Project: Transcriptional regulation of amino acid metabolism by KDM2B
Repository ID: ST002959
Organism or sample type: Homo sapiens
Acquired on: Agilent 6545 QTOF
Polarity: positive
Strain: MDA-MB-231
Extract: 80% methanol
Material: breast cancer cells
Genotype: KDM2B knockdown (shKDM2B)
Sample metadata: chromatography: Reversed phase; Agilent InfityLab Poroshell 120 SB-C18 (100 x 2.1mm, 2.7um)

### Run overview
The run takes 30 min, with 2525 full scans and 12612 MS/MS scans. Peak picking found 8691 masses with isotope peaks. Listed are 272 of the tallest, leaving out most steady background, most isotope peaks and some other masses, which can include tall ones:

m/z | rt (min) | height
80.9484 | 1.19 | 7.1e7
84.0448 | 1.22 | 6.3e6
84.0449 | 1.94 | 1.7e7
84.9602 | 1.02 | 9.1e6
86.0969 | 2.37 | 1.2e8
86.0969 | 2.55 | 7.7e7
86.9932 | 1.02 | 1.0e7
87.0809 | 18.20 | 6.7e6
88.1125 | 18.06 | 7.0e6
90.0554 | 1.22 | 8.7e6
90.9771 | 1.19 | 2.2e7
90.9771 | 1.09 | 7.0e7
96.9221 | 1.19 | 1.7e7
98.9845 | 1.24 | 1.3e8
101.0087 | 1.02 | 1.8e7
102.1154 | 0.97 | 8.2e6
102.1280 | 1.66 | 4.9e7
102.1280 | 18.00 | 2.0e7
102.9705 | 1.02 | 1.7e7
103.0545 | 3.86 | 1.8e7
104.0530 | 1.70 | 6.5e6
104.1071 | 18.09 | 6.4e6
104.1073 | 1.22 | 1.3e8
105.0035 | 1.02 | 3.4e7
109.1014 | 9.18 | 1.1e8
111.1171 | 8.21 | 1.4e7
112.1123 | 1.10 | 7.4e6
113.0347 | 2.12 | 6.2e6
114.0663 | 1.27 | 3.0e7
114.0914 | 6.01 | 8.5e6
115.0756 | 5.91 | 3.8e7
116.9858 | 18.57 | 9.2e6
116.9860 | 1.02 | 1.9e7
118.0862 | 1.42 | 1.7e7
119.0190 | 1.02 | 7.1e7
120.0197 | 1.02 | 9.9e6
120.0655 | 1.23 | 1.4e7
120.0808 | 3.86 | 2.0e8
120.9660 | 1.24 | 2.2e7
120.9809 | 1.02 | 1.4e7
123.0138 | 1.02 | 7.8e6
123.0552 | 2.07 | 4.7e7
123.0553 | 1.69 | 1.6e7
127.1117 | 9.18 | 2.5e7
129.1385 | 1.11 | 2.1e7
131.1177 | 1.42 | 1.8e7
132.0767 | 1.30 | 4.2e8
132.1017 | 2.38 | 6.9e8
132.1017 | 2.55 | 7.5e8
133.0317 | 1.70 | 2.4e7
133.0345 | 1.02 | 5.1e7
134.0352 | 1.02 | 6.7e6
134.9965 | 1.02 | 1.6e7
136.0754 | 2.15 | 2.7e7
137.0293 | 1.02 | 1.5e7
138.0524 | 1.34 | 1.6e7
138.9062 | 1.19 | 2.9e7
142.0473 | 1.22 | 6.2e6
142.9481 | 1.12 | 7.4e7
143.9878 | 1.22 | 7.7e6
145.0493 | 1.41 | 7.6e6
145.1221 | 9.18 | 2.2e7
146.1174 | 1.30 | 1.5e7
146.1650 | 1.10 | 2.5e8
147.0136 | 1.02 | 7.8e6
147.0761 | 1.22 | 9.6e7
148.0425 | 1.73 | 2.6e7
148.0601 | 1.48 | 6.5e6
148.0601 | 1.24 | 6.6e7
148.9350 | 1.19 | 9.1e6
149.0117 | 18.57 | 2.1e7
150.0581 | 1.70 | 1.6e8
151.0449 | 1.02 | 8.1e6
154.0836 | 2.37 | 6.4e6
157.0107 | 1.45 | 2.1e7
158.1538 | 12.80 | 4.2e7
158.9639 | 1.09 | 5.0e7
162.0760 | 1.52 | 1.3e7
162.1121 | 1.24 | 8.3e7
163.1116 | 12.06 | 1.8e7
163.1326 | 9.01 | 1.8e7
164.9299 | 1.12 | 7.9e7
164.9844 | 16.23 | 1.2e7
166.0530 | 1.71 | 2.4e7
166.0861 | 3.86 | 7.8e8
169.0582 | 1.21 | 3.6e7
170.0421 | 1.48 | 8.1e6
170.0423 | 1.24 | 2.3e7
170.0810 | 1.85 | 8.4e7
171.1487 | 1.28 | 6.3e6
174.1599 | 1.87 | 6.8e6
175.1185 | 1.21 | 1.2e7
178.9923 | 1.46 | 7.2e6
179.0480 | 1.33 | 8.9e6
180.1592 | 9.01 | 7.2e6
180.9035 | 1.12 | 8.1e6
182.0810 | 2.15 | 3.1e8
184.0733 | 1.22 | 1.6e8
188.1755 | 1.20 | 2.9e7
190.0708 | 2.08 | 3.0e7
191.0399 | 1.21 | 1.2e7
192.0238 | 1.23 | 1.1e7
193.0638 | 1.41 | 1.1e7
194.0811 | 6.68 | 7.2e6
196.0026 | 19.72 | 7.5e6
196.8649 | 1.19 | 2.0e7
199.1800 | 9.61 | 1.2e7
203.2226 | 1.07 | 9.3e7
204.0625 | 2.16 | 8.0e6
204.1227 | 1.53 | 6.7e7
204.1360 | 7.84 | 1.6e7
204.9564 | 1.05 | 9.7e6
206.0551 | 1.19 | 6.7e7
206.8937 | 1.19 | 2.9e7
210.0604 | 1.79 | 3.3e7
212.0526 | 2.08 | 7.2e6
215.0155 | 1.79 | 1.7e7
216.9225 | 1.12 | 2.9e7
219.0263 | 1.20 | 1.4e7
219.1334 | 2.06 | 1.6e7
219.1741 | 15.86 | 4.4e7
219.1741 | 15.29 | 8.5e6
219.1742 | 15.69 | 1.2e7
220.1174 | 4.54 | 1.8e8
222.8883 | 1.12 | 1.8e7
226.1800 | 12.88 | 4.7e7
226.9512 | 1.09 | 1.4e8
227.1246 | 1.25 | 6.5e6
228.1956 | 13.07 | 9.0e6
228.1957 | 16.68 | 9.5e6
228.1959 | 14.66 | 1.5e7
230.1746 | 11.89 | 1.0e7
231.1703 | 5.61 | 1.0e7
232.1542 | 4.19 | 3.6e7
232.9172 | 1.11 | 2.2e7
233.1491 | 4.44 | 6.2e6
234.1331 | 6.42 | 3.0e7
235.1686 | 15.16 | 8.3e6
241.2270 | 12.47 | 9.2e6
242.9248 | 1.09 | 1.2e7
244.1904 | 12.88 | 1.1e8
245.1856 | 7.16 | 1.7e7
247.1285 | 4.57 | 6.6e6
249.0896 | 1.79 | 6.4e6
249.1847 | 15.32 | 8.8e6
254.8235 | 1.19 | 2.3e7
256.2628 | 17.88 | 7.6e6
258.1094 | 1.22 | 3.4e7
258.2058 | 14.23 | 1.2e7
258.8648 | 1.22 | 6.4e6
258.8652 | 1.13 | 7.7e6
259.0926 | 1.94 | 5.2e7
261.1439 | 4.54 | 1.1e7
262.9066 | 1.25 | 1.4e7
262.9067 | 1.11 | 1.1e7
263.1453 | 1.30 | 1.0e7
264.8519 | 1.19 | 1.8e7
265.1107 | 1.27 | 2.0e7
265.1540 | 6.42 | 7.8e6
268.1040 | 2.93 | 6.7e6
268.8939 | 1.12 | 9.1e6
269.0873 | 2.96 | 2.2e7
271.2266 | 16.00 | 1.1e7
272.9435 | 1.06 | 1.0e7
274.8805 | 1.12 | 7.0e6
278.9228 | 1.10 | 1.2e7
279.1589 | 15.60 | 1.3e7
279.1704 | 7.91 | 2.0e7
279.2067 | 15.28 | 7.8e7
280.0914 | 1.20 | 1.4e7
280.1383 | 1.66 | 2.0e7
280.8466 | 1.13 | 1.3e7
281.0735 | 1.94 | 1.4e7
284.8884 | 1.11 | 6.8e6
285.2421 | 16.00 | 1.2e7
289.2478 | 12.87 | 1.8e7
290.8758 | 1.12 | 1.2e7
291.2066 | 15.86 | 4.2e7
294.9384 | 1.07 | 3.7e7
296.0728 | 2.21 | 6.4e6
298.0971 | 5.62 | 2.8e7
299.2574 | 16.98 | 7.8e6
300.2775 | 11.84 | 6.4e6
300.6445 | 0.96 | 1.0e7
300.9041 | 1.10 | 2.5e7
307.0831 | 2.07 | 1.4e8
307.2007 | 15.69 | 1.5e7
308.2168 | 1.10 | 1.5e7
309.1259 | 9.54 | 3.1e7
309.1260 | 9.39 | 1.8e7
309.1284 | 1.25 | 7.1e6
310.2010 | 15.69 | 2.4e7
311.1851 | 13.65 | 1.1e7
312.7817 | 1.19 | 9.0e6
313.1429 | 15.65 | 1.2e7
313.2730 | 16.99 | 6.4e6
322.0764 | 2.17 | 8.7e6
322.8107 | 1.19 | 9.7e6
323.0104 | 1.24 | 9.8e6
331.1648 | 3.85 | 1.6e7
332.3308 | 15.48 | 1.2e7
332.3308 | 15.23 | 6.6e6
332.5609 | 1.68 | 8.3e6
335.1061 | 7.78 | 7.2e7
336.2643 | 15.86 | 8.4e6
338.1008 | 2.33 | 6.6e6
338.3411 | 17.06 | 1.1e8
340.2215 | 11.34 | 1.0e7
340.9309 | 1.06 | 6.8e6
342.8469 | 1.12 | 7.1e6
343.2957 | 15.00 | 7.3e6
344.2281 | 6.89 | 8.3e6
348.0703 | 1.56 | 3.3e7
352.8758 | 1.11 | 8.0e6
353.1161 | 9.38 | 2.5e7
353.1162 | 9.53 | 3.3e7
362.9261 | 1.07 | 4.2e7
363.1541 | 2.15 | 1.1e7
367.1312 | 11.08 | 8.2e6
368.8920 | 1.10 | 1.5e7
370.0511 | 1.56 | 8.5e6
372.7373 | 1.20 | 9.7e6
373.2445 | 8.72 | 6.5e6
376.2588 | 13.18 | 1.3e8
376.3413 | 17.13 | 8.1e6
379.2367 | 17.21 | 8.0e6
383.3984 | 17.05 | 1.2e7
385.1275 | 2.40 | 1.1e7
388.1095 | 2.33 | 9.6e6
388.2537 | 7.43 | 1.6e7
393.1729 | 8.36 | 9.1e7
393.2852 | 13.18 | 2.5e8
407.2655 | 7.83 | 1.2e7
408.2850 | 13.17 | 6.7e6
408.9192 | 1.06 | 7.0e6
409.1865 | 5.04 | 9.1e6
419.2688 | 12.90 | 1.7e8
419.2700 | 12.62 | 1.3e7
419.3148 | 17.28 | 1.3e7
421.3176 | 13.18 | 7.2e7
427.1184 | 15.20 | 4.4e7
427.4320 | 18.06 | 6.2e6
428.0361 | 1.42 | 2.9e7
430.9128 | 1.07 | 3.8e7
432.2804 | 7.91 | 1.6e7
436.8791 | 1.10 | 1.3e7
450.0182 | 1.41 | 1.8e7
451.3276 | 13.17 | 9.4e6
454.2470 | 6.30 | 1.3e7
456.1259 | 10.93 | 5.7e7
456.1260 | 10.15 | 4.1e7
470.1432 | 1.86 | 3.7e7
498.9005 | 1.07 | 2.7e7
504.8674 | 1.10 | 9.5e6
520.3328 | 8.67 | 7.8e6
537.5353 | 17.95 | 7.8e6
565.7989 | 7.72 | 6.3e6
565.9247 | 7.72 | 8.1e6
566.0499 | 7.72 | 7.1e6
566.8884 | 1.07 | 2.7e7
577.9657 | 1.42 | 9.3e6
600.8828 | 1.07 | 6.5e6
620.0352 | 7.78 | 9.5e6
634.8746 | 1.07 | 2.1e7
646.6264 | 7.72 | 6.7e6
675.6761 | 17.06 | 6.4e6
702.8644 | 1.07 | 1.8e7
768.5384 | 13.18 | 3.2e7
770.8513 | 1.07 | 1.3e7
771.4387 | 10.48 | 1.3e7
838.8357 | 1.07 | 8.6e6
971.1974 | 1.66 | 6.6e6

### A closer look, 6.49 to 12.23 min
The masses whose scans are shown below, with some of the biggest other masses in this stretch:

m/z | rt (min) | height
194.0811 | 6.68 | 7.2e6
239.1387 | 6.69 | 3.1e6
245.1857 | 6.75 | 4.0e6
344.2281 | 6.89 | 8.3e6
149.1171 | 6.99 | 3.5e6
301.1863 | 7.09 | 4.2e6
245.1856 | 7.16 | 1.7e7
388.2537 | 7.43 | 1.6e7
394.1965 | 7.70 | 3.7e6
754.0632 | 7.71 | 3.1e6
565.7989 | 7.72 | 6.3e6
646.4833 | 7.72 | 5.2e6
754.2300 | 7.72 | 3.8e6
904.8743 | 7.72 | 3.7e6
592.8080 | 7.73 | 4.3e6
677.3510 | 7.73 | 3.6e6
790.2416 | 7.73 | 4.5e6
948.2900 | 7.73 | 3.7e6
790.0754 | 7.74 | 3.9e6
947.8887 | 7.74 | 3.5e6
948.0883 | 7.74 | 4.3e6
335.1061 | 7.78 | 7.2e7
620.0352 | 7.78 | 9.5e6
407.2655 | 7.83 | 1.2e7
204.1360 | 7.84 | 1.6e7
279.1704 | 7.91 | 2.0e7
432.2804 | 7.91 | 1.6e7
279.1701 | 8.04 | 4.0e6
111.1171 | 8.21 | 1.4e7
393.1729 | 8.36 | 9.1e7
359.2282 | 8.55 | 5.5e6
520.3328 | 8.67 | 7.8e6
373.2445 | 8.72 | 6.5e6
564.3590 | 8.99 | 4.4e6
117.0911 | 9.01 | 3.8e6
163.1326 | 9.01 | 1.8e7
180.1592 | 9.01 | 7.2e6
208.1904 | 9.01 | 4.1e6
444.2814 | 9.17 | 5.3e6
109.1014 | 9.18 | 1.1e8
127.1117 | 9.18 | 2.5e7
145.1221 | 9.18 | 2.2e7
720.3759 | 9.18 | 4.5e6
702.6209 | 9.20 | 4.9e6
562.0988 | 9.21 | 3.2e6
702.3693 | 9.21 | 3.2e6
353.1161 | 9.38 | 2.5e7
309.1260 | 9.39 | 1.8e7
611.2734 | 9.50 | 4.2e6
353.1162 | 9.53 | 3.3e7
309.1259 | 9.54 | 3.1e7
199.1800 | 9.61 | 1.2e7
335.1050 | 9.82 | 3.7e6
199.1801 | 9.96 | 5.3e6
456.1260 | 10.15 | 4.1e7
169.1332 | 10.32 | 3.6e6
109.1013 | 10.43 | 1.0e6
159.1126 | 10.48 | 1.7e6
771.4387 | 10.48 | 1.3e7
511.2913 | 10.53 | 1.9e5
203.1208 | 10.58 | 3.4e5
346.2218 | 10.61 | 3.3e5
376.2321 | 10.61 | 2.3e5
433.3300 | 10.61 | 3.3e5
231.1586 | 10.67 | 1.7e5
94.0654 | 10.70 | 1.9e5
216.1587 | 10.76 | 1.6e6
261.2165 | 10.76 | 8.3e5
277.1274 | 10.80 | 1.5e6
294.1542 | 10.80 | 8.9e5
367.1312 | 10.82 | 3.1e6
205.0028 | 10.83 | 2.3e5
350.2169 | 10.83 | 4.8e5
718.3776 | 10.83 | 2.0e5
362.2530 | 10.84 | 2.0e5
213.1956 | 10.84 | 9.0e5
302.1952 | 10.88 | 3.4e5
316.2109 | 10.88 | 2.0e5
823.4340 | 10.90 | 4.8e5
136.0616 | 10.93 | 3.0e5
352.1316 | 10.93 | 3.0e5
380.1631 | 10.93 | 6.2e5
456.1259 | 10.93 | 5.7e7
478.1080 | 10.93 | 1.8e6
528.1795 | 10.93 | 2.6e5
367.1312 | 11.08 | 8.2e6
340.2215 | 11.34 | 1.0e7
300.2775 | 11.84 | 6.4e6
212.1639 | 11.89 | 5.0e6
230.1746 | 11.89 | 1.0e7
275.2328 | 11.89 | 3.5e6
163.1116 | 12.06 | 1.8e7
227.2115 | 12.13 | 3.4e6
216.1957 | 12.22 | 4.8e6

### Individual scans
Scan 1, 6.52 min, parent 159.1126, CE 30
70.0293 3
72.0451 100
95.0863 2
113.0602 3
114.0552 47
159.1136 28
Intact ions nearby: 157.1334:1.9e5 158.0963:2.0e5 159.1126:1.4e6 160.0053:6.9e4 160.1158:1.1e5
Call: Tentatively N,N-dimethylmorpholine-4-carboxamide, CN(C)C(=O)N1CCOCC1 or a related isomer (C7H14N2O2, [M+H]+). (p = 0.51).
Ranked candidates for C7H14N2O2 [M+H]+: N,N-dimethylmorpholine-4-carboxamide, CN(C)C(=O)N1CCOCC1, p=39% | something else, p=61%
Assigned peaks: 159.1136 C7H15N2O2+ (precursor) | 114.0552 C5H8NO2+ loss of C2H7N | 72.0451 C3H6NO+ loss of C4H9NO

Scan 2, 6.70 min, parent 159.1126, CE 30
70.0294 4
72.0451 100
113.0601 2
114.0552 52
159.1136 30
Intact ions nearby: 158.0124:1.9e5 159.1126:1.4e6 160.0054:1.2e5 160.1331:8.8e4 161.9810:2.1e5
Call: Tentatively N,N-dimethylmorpholine-4-carboxamide, CN(C)C(=O)N1CCOCC1 or a related isomer (C7H14N2O2, [M+H]+). (p = 0.51).
Ranked candidates for C7H14N2O2 [M+H]+: N,N-dimethylmorpholine-4-carboxamide, CN(C)C(=O)N1CCOCC1, p=39% | something else, p=61%
Assigned peaks: 159.1136 C7H15N2O2+ (precursor) | 114.0552 C5H8NO2+ loss of C2H7N | 72.0451 C3H6NO+ loss of C4H9NO

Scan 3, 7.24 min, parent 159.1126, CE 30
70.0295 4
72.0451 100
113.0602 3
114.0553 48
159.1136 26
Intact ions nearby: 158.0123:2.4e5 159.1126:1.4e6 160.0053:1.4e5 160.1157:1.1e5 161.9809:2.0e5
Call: Tentatively N,N-dimethylmorpholine-4-carboxamide, CN(C)C(=O)N1CCOCC1 (C7H14N2O2, [M+H]+). (p = 0.63).
Ranked candidates for C7H14N2O2 [M+H]+: N,N-dimethylmorpholine-4-carboxamide, CN(C)C(=O)N1CCOCC1, p=63% | something else, p=37%
Assigned peaks: 159.1136 C7H15N2O2+ (precursor) | 114.0553 C5H8NO2+ loss of C2H7N | 72.0451 C3H6NO+ loss of C4H9NO

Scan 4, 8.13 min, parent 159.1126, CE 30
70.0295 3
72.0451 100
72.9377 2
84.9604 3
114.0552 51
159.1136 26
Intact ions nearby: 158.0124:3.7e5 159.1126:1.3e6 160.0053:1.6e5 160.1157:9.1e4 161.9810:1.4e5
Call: Tentatively N,N-dimethylmorpholine-4-carboxamide, CN(C)C(=O)N1CCOCC1 (C7H14N2O2, [M+H]+). (p = 0.54).
Ranked candidates for C7H14N2O2 [M+H]+: N,N-dimethylmorpholine-4-carboxamide, CN(C)C(=O)N1CCOCC1, p=54% | something else, p=46%
Assigned peaks: 159.1136 C7H15N2O2+ (precursor) | 114.0552 C5H8NO2+ loss of C2H7N | 72.0451 C3H6NO+ loss of C4H9NO

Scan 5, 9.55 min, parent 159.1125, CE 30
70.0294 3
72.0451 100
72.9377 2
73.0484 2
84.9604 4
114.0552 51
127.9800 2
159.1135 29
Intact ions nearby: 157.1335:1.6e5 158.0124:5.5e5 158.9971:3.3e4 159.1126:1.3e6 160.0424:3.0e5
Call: Tentatively N,N-dimethylmorpholine-4-carboxamide, CN(C)C(=O)N1CCOCC1 (C7H14N2O2, [M+H]+). (p = 0.55).
Ranked candidates for C7H14N2O2 [M+H]+: N,N-dimethylmorpholine-4-carboxamide, CN(C)C(=O)N1CCOCC1, p=55% | something else, p=45%
Assigned peaks: 159.1135 C7H15N2O2+ (precursor) | 114.0552 C5H8NO2+ loss of C2H7N | 72.0451 C3H6NO+ loss of C4H9NO

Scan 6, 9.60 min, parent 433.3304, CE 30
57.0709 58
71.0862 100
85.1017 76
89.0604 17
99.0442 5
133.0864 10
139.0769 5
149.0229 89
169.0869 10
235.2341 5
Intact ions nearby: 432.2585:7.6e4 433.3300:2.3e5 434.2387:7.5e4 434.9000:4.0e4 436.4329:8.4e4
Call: C27H45O4+; most likely C27H44O4 as [M+H]+. No structure assigned. (p = 0.91). Likely class: Benzene and substituted derivatives.
Ranked candidates for C27H44O4 [M+H]+: CC(C)CCCCCCCOC(=O)c1ccccc1C(=O)OCCCCCCC(C)C, p=14% | 2-O-decyl 1-O-nonyl benzene-1,2-dicarboxylate, CCCCCCCCCCOC(=O)c1ccccc1C(=O)OCCCCCCCCC, p=9% | something else, p=77%
Assigned peaks: 169.0869 C9H13O3+ | 149.0229 C8H5O3+ | 99.0442 C5H7O2+ | 85.1017 C6H13+ | 71.0862 C5H11+ | 57.0709 C4H9+

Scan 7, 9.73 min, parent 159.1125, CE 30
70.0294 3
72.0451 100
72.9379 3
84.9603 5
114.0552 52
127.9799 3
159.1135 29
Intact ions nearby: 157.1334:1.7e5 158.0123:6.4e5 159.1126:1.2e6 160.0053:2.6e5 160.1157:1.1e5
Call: Ion formula C7H15N2O2+; adduct and structure open. (p = 1.00).
Assigned peaks: 159.1135 C7H15N2O2+ (precursor) | 114.0552 C5H8NO2+ loss of C2H7N | 72.0451 C3H6NO+ loss of C4H9NO

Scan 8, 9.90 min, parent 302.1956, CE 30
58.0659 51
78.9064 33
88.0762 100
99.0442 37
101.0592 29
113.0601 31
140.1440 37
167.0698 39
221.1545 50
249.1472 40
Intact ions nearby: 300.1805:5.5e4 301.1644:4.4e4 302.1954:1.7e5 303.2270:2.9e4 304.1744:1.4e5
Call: Ion formula C15H28NO5+; adduct and structure open. (p = 0.94).
Assigned peaks: 221.1545 C14H21O2+ | 140.1440 C9H18N+ | 113.0601 C6H9O2+ | 101.0592 C5H9O2+ | 99.0442 C5H7O2+ | 88.0762 C4H10NO+ | 58.0659 C3H8N+

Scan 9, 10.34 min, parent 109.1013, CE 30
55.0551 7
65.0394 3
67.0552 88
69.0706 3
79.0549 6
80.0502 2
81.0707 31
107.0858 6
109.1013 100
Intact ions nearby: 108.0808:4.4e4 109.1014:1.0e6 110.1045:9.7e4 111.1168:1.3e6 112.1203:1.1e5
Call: Ion formula C8H13+; adduct and structure open. (p = 1.00).
Assigned peaks: 109.1013 C8H13+ (precursor) | 81.0707 C6H9+ loss of C2H4 | 79.0549 C6H7+ loss of C2H6 | 67.0552 C5H7+ loss of C3H6 | 55.0551 C4H7+ loss of C4H6

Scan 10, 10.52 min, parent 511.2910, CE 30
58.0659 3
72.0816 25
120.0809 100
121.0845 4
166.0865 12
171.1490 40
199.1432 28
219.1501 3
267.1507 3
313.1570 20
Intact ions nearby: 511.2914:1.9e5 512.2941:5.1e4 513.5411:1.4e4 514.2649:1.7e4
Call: C28H39N4O5+; most likely C28H38N4O5 as [M+H]+. No structure assigned. (p = 0.96). Likely class: Polypeptides.
Ranked candidates for C28H38N4O5 [M+H]+: CC(C)C(N)C(=O)NC(C(=O)NC(Cc1ccccc1)C(=O)NC(Cc1ccccc1)C(=O)O)C(C)C (in silico), p=20% | Bilaid A, CC(C)C(NC(=O)C(N)Cc1ccccc1)C(=O)NC(C(=O)NC(Cc1ccccc1)C(=O)O)C(C)C, p=6% | something else, p=74%
Assigned peaks: 171.1490 C9H19N2O+ | 166.0865 C9H12NO2+ | 120.0809 C8H10N+ | 72.0816 C4H10N+

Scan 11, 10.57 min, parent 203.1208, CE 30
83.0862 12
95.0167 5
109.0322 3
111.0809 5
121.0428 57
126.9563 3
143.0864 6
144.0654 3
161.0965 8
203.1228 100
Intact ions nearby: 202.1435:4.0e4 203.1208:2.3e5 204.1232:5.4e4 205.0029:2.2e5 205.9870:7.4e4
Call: Best ion formula, uncertain: C9H19N2OS+. The call may need more than this one scan. (p = 0.82).
Assigned peaks: 203.1228 C9H19N2OS+ (precursor) | 121.0428 C3H9N2OS+ loss of C6H10 | 111.0809 C7H11O+ loss of C2H8N2S | 83.0862 C6H11+

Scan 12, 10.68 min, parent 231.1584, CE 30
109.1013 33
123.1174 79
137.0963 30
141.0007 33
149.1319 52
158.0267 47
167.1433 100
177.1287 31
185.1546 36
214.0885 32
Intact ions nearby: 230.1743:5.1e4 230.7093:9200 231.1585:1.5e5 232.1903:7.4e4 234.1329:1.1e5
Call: C12H23O4+; most likely C12H22O4 as [M+H]+. No structure assigned. (p = 0.71).
Ranked candidates for C12H22O4 [M+H]+: Dodecanedioic acid, O=C(O)CCCCCCCCCCC(=O)O, p=10% | something else, p=90%
Assigned peaks: 185.1546 C11H21O2+ loss of CH2O2 | 177.1287 C12H17O+ loss of 3 H2O | 167.1433 C11H19O+ loss of CH2O2 + H2O | 137.0963 C9H13O+ | 123.1174 C9H15+ | 109.1013 C8H13+

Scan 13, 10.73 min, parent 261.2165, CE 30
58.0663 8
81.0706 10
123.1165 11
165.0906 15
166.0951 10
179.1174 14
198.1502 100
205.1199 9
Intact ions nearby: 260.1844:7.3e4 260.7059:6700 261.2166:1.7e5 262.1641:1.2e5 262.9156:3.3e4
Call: Candidate ion formulas, none certain: C13H29N2O3+ 0.33.

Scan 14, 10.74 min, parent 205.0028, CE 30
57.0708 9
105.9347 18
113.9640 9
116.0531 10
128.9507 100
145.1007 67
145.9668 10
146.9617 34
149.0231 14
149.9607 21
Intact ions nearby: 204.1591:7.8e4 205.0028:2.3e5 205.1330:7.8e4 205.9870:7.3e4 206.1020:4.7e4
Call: Reads as inorganic or metal-containing ion. (p = 0.80)

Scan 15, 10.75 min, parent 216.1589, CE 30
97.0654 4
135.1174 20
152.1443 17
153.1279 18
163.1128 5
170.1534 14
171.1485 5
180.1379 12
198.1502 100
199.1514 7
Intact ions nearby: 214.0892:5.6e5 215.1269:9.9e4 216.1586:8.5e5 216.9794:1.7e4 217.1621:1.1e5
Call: C11H22NO3+; most likely C11H21NO3 as [M+H]+. No structure assigned. (p = 0.98).
Ranked candidates for C11H21NO3 [M+H]+: 11-amino-11-oxoundecanoic acid, NC(=O)CCCCCCCCCC(=O)O (in silico), p=19% | 11-amino-2-oxoundecanoic acid, NCCCCCCCCCC(=O)C(=O)O, p=3% | something else, p=78%
Assigned peaks: 198.1502 C11H20NO2+ loss of H2O | 163.1128 C11H15O+ loss of 2 H2O + NH3 | 153.1279 C10H17O+ loss of CH5NO2 | 152.1443 C10H18N+ loss of CH2O2 + H2O | 135.1174 C10H15+ | 97.0654 C6H9O+

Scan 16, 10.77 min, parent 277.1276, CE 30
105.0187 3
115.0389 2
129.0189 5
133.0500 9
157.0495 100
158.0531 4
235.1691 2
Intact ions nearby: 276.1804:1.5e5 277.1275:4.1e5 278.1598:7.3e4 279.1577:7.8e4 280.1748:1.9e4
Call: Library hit: Triethyl citrate; C12H20O7; [M+H]+; O=C(CC(O)(CC(=O)OCC)C(=O)OCC)OCC.
Assigned peaks: 157.0495 C7H9O4+ | 133.0500 C5H9O4+ | 129.0189 C5H5O4+ | 115.0389 C5H7O3+ | 105.0187 C3H5O4+

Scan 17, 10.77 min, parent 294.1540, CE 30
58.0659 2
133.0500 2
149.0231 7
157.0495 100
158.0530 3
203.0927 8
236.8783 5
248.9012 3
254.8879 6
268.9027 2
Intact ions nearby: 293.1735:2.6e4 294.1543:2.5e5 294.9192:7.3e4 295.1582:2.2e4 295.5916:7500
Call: Comes out with scan 16, and together they fit one molecule, C12H20O7, as [M+H]+ there and [M+NH4]+ here. [M+NH4]+ of C12H20O7, probably Triethyl citrate, CCOC(=O)CC(O)(CC(=O)OCC)C(=O)OCC. (p = 0.85). Likely class: Carboxylic acids and derivatives.
Ranked candidates for C12H20O7 [M+NH4]+: Triethyl citrate, CCOC(=O)CC(O)(CC(=O)OCC)C(=O)OCC, p=85% | something else, p=15%
Assigned peaks: 203.0927 C9H15O5+ loss of C3H9NO2 | 157.0495 C7H9O4+ | 149.0231 C8H5O3+

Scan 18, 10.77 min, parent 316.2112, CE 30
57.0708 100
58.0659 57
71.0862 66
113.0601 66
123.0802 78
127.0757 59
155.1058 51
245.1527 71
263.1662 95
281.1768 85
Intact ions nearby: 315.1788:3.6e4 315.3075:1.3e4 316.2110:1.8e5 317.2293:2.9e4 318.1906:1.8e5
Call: Ion formula C16H30NO5+; adduct and structure open. (p = 0.93).
Assigned peaks: 281.1768 C16H25O4+ loss of H2O + NH3 | 127.0757 C7H11O2+ | 123.0802 C8H11O+ | 113.0601 C6H9O2+ | 71.0862 C5H11+ | 57.0708 C4H9+

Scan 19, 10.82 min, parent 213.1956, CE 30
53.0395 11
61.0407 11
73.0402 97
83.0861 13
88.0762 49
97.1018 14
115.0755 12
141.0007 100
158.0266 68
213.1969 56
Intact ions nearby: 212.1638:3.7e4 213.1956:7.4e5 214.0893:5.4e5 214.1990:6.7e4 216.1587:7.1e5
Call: C12H25N2O+; most likely C12H24N2O as [M+H]+. No structure assigned. (p = 0.79).
Ranked candidates for C12H24N2O [M+H]+: CCCCCCCCC=CCNC(N)=O (in silico), p=11% | 5-nonyl-4,5-dihydro-1,3-oxazol-2-amine, CCCCCCCCCC1CN=C(N)O1, p=3% | something else, p=86%
Assigned peaks: 213.1969 C12H25N2O+ (precursor) | 97.1018 C7H13+ | 88.0762 C4H10NO+ | 83.0861 C6H11+ | 73.0402 C2H5N2O+ | 53.0395 C4H5+

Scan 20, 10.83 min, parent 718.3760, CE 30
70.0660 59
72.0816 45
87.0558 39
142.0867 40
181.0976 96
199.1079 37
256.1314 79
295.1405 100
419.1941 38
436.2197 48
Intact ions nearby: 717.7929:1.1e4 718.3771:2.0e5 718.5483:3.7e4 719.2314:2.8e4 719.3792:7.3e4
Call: Small ions: 142.0867 C7H12NO2+, 87.0558 C3H7N2O+, 72.0816 C4H10N+.

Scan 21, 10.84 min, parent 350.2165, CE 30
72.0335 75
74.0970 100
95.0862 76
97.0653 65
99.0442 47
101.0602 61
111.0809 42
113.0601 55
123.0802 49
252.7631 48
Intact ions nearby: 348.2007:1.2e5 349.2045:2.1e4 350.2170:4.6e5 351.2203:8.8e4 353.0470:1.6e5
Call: Best ion formula, uncertain: C16H32NO7+. (p = 0.51).
Assigned peaks: 123.0802 C8H11O+ | 113.0601 C6H9O2+ | 111.0809 C7H11O+ | 101.0602 C5H9O2+ | 99.0442 C5H7O2+ | 97.0653 C6H9O+ | 95.0862 C7H11+ | 74.0970 C4H12N+

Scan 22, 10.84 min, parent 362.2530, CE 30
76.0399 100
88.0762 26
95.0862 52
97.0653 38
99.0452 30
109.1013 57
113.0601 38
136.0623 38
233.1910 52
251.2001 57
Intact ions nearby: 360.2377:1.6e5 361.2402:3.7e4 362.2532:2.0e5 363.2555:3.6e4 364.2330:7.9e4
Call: Best ion formula, uncertain: C18H36NO6+. (p = 0.90).
Assigned peaks: 233.1910 C16H25O+ | 113.0601 C6H9O2+ | 109.1013 C8H13+ | 99.0452 C5H7O2+ | 97.0653 C6H9O+ | 95.0862 C7H11+ | 88.0762 C4H10NO+ | 76.0399 C2H6NO2+

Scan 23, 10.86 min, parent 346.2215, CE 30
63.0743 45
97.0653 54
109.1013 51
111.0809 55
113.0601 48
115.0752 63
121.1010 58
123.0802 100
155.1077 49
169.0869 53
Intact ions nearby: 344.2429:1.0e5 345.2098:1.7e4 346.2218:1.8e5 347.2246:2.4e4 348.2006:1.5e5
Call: Best ion formula, uncertain: C17H32NO6+. (p = 0.80).
Assigned peaks: 169.0869 C9H13O3+ | 155.1077 C9H15O2+ | 123.0802 C8H11O+ | 121.1010 C9H13+ | 115.0752 C6H11O2+ | 113.0601 C6H9O2+ | 111.0809 C7H11O+ | 109.1013 C8H13+ | 97.0653 C6H9O+

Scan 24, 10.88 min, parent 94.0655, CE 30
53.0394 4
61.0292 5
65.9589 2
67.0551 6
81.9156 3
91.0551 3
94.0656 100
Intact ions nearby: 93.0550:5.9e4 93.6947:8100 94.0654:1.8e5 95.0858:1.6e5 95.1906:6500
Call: Best ion formula, uncertain: C6H8N+.

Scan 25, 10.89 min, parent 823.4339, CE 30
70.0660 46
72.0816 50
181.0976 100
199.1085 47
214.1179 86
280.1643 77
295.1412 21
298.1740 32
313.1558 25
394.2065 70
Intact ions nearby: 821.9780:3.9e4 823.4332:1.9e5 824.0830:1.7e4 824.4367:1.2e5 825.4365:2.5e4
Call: Best ion formula, uncertain: C41H59N8O10+. The call may need more than this one scan. (p = 0.57).
Assigned peaks: 394.2065 C13H28N7O7+ | 313.1558 C18H21N2O3+ | 298.1740 C9H24N5O6+ | 295.1412 C13H19N4O4+ | 214.1179 C7H14N6O2+• | 199.1085 C9H15N2O3+ | 181.0976 C9H13N2O2+ | 72.0816 C4H10N+ | 70.0660 C4H8N+

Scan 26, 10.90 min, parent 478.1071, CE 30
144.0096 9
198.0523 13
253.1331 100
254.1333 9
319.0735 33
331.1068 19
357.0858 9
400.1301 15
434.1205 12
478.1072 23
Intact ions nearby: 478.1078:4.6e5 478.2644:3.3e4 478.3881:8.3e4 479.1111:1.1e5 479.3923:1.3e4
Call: Ion formula C19H25N3NaO6S2+; adduct and structure open.

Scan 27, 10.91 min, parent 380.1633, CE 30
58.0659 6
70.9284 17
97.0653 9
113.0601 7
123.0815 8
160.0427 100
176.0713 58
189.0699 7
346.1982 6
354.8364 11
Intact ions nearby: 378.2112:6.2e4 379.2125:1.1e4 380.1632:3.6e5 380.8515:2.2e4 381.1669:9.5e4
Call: Small ions: 113.0601 C6H9O2+, 97.0653 C6H9O+.

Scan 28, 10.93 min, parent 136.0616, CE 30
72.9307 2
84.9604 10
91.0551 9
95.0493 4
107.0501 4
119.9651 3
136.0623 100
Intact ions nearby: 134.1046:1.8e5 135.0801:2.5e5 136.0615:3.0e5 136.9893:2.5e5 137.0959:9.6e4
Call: Best ion formula, uncertain: C5H6N5+.

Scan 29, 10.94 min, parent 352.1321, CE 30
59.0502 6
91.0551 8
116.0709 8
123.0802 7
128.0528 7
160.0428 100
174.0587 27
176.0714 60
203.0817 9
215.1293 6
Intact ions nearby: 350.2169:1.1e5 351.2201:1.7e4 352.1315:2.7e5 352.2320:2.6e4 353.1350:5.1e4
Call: Tentatively Penicillin G, CC1(C)SC2C(NC(=O)Cc3ccccc3)C(=O)N2C1C(=O)O or a related isomer (C16H18N2O4S, [M+NH4]+). This ion alone may not settle the call. (p = 0.53).
Assigned peaks: 215.1293 C11H19O4+ | 203.0817 C11H11N2O2+ | 176.0714 C10H10NO2+ | 174.0587 C7H12NO2S+ | 160.0428 C6H10NO2S+ | 128.0528 C6H10NS+ | 123.0802 C8H11O+ | 116.0709 C5H10NO2+ | 91.0551 C7H7+ | 59.0502 C3H7O+

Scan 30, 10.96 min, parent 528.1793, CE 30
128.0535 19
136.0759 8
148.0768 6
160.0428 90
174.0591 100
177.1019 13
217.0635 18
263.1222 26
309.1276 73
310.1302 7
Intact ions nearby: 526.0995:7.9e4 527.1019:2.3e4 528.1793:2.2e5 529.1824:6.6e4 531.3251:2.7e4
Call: C26H30N3O7S+; most likely C26H29N3O7S as [M+H]+. No structure assigned. (p = 0.74).
Ranked candidates for C26H29N3O7S [M+H]+: CC1(C)SC(C(NC(=O)Cc2ccccc2)C(=O)O)N(C(=O)CNC(=O)Cc2ccccc2)C1C(=O)O, p=42% | something else, p=58%
Assigned peaks: 263.1222 C14H19N2OS+ | 174.0591 C7H12NO2S+ | 160.0428 C6H10NO2S+ | 148.0768 C9H10NO+ | 136.0759 C8H10NO+ | 128.0535 C6H10NS+

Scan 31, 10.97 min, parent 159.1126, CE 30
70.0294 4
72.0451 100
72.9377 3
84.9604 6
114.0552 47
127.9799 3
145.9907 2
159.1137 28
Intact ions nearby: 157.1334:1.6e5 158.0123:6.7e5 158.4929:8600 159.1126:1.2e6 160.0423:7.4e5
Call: Tentatively N,N-dimethylmorpholine-4-carboxamide, CN(C)C(=O)N1CCOCC1 (C7H14N2O2, [M+H]+). (p = 0.55).
Ranked candidates for C7H14N2O2 [M+H]+: N,N-dimethylmorpholine-4-carboxamide, CN(C)C(=O)N1CCOCC1, p=55% | something else, p=45%
Assigned peaks: 159.1137 C7H15N2O2+ (precursor) | 114.0552 C5H8NO2+ loss of C2H7N | 72.0451 C3H6NO+ loss of C4H9NO

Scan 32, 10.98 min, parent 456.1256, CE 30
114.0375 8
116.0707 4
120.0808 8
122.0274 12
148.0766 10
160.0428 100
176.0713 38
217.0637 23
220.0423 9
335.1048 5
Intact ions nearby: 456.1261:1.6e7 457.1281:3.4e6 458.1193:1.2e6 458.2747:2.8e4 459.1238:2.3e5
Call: Tentatively benzylpenicilloyl-cysteine, CC1(C)SC(C(NC(=O)Cc2ccccc2)C(=O)NC(CS)C(=O)O)NC1C(=O)O or a related isomer (C19H25N3O6S2, [M+H]+). (p = 0.61). Likely class: Carboxylic acids and derivatives.
Assigned peaks: 176.0713 C10H10NO2+ | 160.0428 C6H10NO2S+ | 148.0766 C9H10NO+ | 122.0274 C3H8NO2S+ | 120.0808 C8H10N+ | 114.0375 C5H8NS+

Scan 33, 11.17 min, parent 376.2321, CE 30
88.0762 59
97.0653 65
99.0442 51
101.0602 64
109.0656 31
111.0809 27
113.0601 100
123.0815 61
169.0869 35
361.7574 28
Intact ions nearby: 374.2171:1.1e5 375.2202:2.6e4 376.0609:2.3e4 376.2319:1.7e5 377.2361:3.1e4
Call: Best ion formula, uncertain: C18H34NO7+. (p = 0.78).
Assigned peaks: 169.0869 C9H13O3+ | 123.0815 C8H11O+ | 113.0601 C6H9O2+ | 111.0809 C7H11O+ | 109.0656 C7H9O+ | 101.0602 C5H9O2+ | 99.0442 C5H7O2+ | 97.0653 C6H9O+ | 88.0762 C4H10NO+

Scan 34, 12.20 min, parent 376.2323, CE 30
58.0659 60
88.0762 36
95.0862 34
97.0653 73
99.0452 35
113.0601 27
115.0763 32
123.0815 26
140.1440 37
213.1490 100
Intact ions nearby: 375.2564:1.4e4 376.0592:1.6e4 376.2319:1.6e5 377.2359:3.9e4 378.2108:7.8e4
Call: Ion formula C18H34NO7+; adduct and structure open. (p = 0.91).
Assigned peaks: 213.1490 C12H21O3+ | 123.0815 C8H11O+ | 115.0763 C6H11O2+ | 113.0601 C6H9O2+ | 99.0452 C5H7O2+ | 97.0653 C6H9O+ | 95.0862 C7H11+

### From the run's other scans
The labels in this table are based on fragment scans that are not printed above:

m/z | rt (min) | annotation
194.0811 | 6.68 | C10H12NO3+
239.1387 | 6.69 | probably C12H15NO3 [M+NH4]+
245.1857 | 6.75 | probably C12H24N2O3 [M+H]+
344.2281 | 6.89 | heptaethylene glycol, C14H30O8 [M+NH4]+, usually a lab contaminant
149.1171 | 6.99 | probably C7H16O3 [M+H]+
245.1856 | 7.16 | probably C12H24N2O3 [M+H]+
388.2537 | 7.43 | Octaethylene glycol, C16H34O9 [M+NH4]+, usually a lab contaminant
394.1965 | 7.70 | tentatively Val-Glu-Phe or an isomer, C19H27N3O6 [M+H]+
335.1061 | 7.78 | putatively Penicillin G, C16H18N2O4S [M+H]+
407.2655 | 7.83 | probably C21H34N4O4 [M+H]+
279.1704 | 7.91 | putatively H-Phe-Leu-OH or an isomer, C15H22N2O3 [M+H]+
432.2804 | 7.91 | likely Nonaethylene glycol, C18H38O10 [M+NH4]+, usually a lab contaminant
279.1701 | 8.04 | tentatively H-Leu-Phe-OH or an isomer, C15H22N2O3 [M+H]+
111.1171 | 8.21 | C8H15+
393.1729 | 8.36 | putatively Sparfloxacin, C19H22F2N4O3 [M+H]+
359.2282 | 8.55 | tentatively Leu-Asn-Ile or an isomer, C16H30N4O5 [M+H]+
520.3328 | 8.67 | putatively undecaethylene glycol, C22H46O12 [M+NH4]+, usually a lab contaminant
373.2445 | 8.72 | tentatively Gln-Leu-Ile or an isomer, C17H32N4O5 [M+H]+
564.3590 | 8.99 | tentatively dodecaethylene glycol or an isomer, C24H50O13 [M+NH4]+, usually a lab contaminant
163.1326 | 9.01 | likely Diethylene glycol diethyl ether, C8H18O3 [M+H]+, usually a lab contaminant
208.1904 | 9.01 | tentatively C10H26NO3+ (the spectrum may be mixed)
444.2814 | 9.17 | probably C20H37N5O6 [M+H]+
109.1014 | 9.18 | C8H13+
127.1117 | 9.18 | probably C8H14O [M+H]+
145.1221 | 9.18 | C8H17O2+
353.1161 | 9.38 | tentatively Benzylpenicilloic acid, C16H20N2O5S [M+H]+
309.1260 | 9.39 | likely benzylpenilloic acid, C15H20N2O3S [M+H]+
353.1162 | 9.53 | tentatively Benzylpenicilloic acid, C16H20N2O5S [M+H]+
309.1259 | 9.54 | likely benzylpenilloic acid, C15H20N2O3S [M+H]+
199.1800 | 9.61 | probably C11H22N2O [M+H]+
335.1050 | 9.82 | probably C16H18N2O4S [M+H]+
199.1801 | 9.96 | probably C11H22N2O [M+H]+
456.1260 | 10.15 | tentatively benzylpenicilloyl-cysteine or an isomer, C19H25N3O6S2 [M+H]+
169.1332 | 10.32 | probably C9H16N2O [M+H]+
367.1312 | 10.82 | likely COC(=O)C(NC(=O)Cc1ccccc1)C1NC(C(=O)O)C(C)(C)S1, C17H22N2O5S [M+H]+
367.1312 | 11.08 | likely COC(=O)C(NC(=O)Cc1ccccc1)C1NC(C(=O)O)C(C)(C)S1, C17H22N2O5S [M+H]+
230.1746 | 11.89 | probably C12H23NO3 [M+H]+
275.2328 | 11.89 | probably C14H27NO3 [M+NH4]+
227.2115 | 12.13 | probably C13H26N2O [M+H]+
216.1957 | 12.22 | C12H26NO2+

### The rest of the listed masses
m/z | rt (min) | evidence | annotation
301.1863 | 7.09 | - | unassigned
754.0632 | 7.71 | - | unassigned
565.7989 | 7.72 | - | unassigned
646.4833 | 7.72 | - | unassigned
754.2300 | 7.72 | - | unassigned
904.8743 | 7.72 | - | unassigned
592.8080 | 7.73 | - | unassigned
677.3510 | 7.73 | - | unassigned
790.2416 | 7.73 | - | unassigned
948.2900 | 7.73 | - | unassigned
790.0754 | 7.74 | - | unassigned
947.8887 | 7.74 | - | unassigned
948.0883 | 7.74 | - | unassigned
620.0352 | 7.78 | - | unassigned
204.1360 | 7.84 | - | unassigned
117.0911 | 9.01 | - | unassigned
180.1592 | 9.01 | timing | probably [M+NH4]+ of the molecule that gives 163.1326 (likely Diethylene glycol diethyl ether), usually a lab contaminant
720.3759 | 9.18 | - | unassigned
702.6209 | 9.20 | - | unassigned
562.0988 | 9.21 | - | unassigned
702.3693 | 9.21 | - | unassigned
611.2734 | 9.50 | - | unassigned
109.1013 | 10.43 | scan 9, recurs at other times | C8H13+ (perhaps background, or a peak's tail)
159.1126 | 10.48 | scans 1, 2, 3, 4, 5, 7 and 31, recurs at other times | tentatively N,N-dimethylmorpholine-4-carboxamide or an isomer, C7H14N2O2 [M+H]+ (perhaps background, or a peak's tail)
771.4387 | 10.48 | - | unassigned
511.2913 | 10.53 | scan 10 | probably C28H38N4O5 [M+H]+
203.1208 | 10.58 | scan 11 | tentatively C9H19N2OS+
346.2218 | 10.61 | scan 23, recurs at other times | tentatively C17H32NO6+ (perhaps background, or a peak's tail)
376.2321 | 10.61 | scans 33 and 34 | tentatively C18H34NO7+
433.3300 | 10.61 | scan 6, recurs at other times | probably C27H44O4 [M+H]+ (perhaps background, or a peak's tail)
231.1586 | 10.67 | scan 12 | probably C12H22O4 [M+H]+
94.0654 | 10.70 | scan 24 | tentatively C6H8N+
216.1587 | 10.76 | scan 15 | probably C11H21NO3 [M+H]+
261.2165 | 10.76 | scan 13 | unassigned
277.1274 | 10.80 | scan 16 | putatively Triethyl citrate, C12H20O7 [M+H]+, usually a lab contaminant
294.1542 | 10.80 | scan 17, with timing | probably [M+NH4]+ of the molecule that gives 277.1274 (putatively Triethyl citrate), usually a lab contaminant
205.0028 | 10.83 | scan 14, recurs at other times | probably an inorganic or metal-containing ion (perhaps background, or a peak's tail)
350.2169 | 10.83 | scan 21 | tentatively C16H32NO7+
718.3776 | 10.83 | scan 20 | unassigned
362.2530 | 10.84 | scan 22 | tentatively C18H36NO6+
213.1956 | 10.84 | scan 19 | probably C12H24N2O [M+H]+
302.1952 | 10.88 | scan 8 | C15H28NO5+
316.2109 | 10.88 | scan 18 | C16H30NO5+
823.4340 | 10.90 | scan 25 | tentatively C41H59N8O10+
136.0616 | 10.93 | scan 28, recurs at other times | tentatively C5H6N5+ (perhaps background, or a peak's tail)
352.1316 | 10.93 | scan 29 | tentatively Penicillin G or an isomer, C16H18N2O4S [M+NH4]+
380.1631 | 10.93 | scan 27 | unassigned
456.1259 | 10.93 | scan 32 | tentatively benzylpenicilloyl-cysteine or an isomer, C19H25N3O6S2 [M+H]+
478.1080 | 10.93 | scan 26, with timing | probably [M+Na]+ of the molecule that gives 456.1259 (tentatively benzylpenicilloyl-cysteine or an isomer)
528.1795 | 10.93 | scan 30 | probably C26H29N3O7S [M+H]+
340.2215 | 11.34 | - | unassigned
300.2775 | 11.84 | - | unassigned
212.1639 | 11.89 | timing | probably [M+H-H2O]+ of the molecule that gives 230.1746 (C12H23NO3)
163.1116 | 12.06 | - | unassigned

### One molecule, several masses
- At 9.01 min, 2 masses probably come from one molecule, likely Diethylene glycol diethyl ether (C8H18O3), usually a lab contaminant: 163.1326 [M+H]+ and 180.1592 [M+NH4]+.
- At 10.80 min, 2 masses probably come from one molecule, putatively Triethyl citrate (C12H20O7), usually a lab contaminant: 277.1274 [M+H]+ and 294.1542 [M+NH4]+.
- At 10.93 min, 2 masses probably come from one molecule, tentatively benzylpenicilloyl-cysteine or an isomer (C19H25N3O6S2): 456.1259 [M+H]+ and 478.1080 [M+Na]+.
- At 11.89 min, 2 masses probably come from one molecule, C12H23NO3: 230.1746 [M+H]+ and 212.1639 [M+H-H2O]+.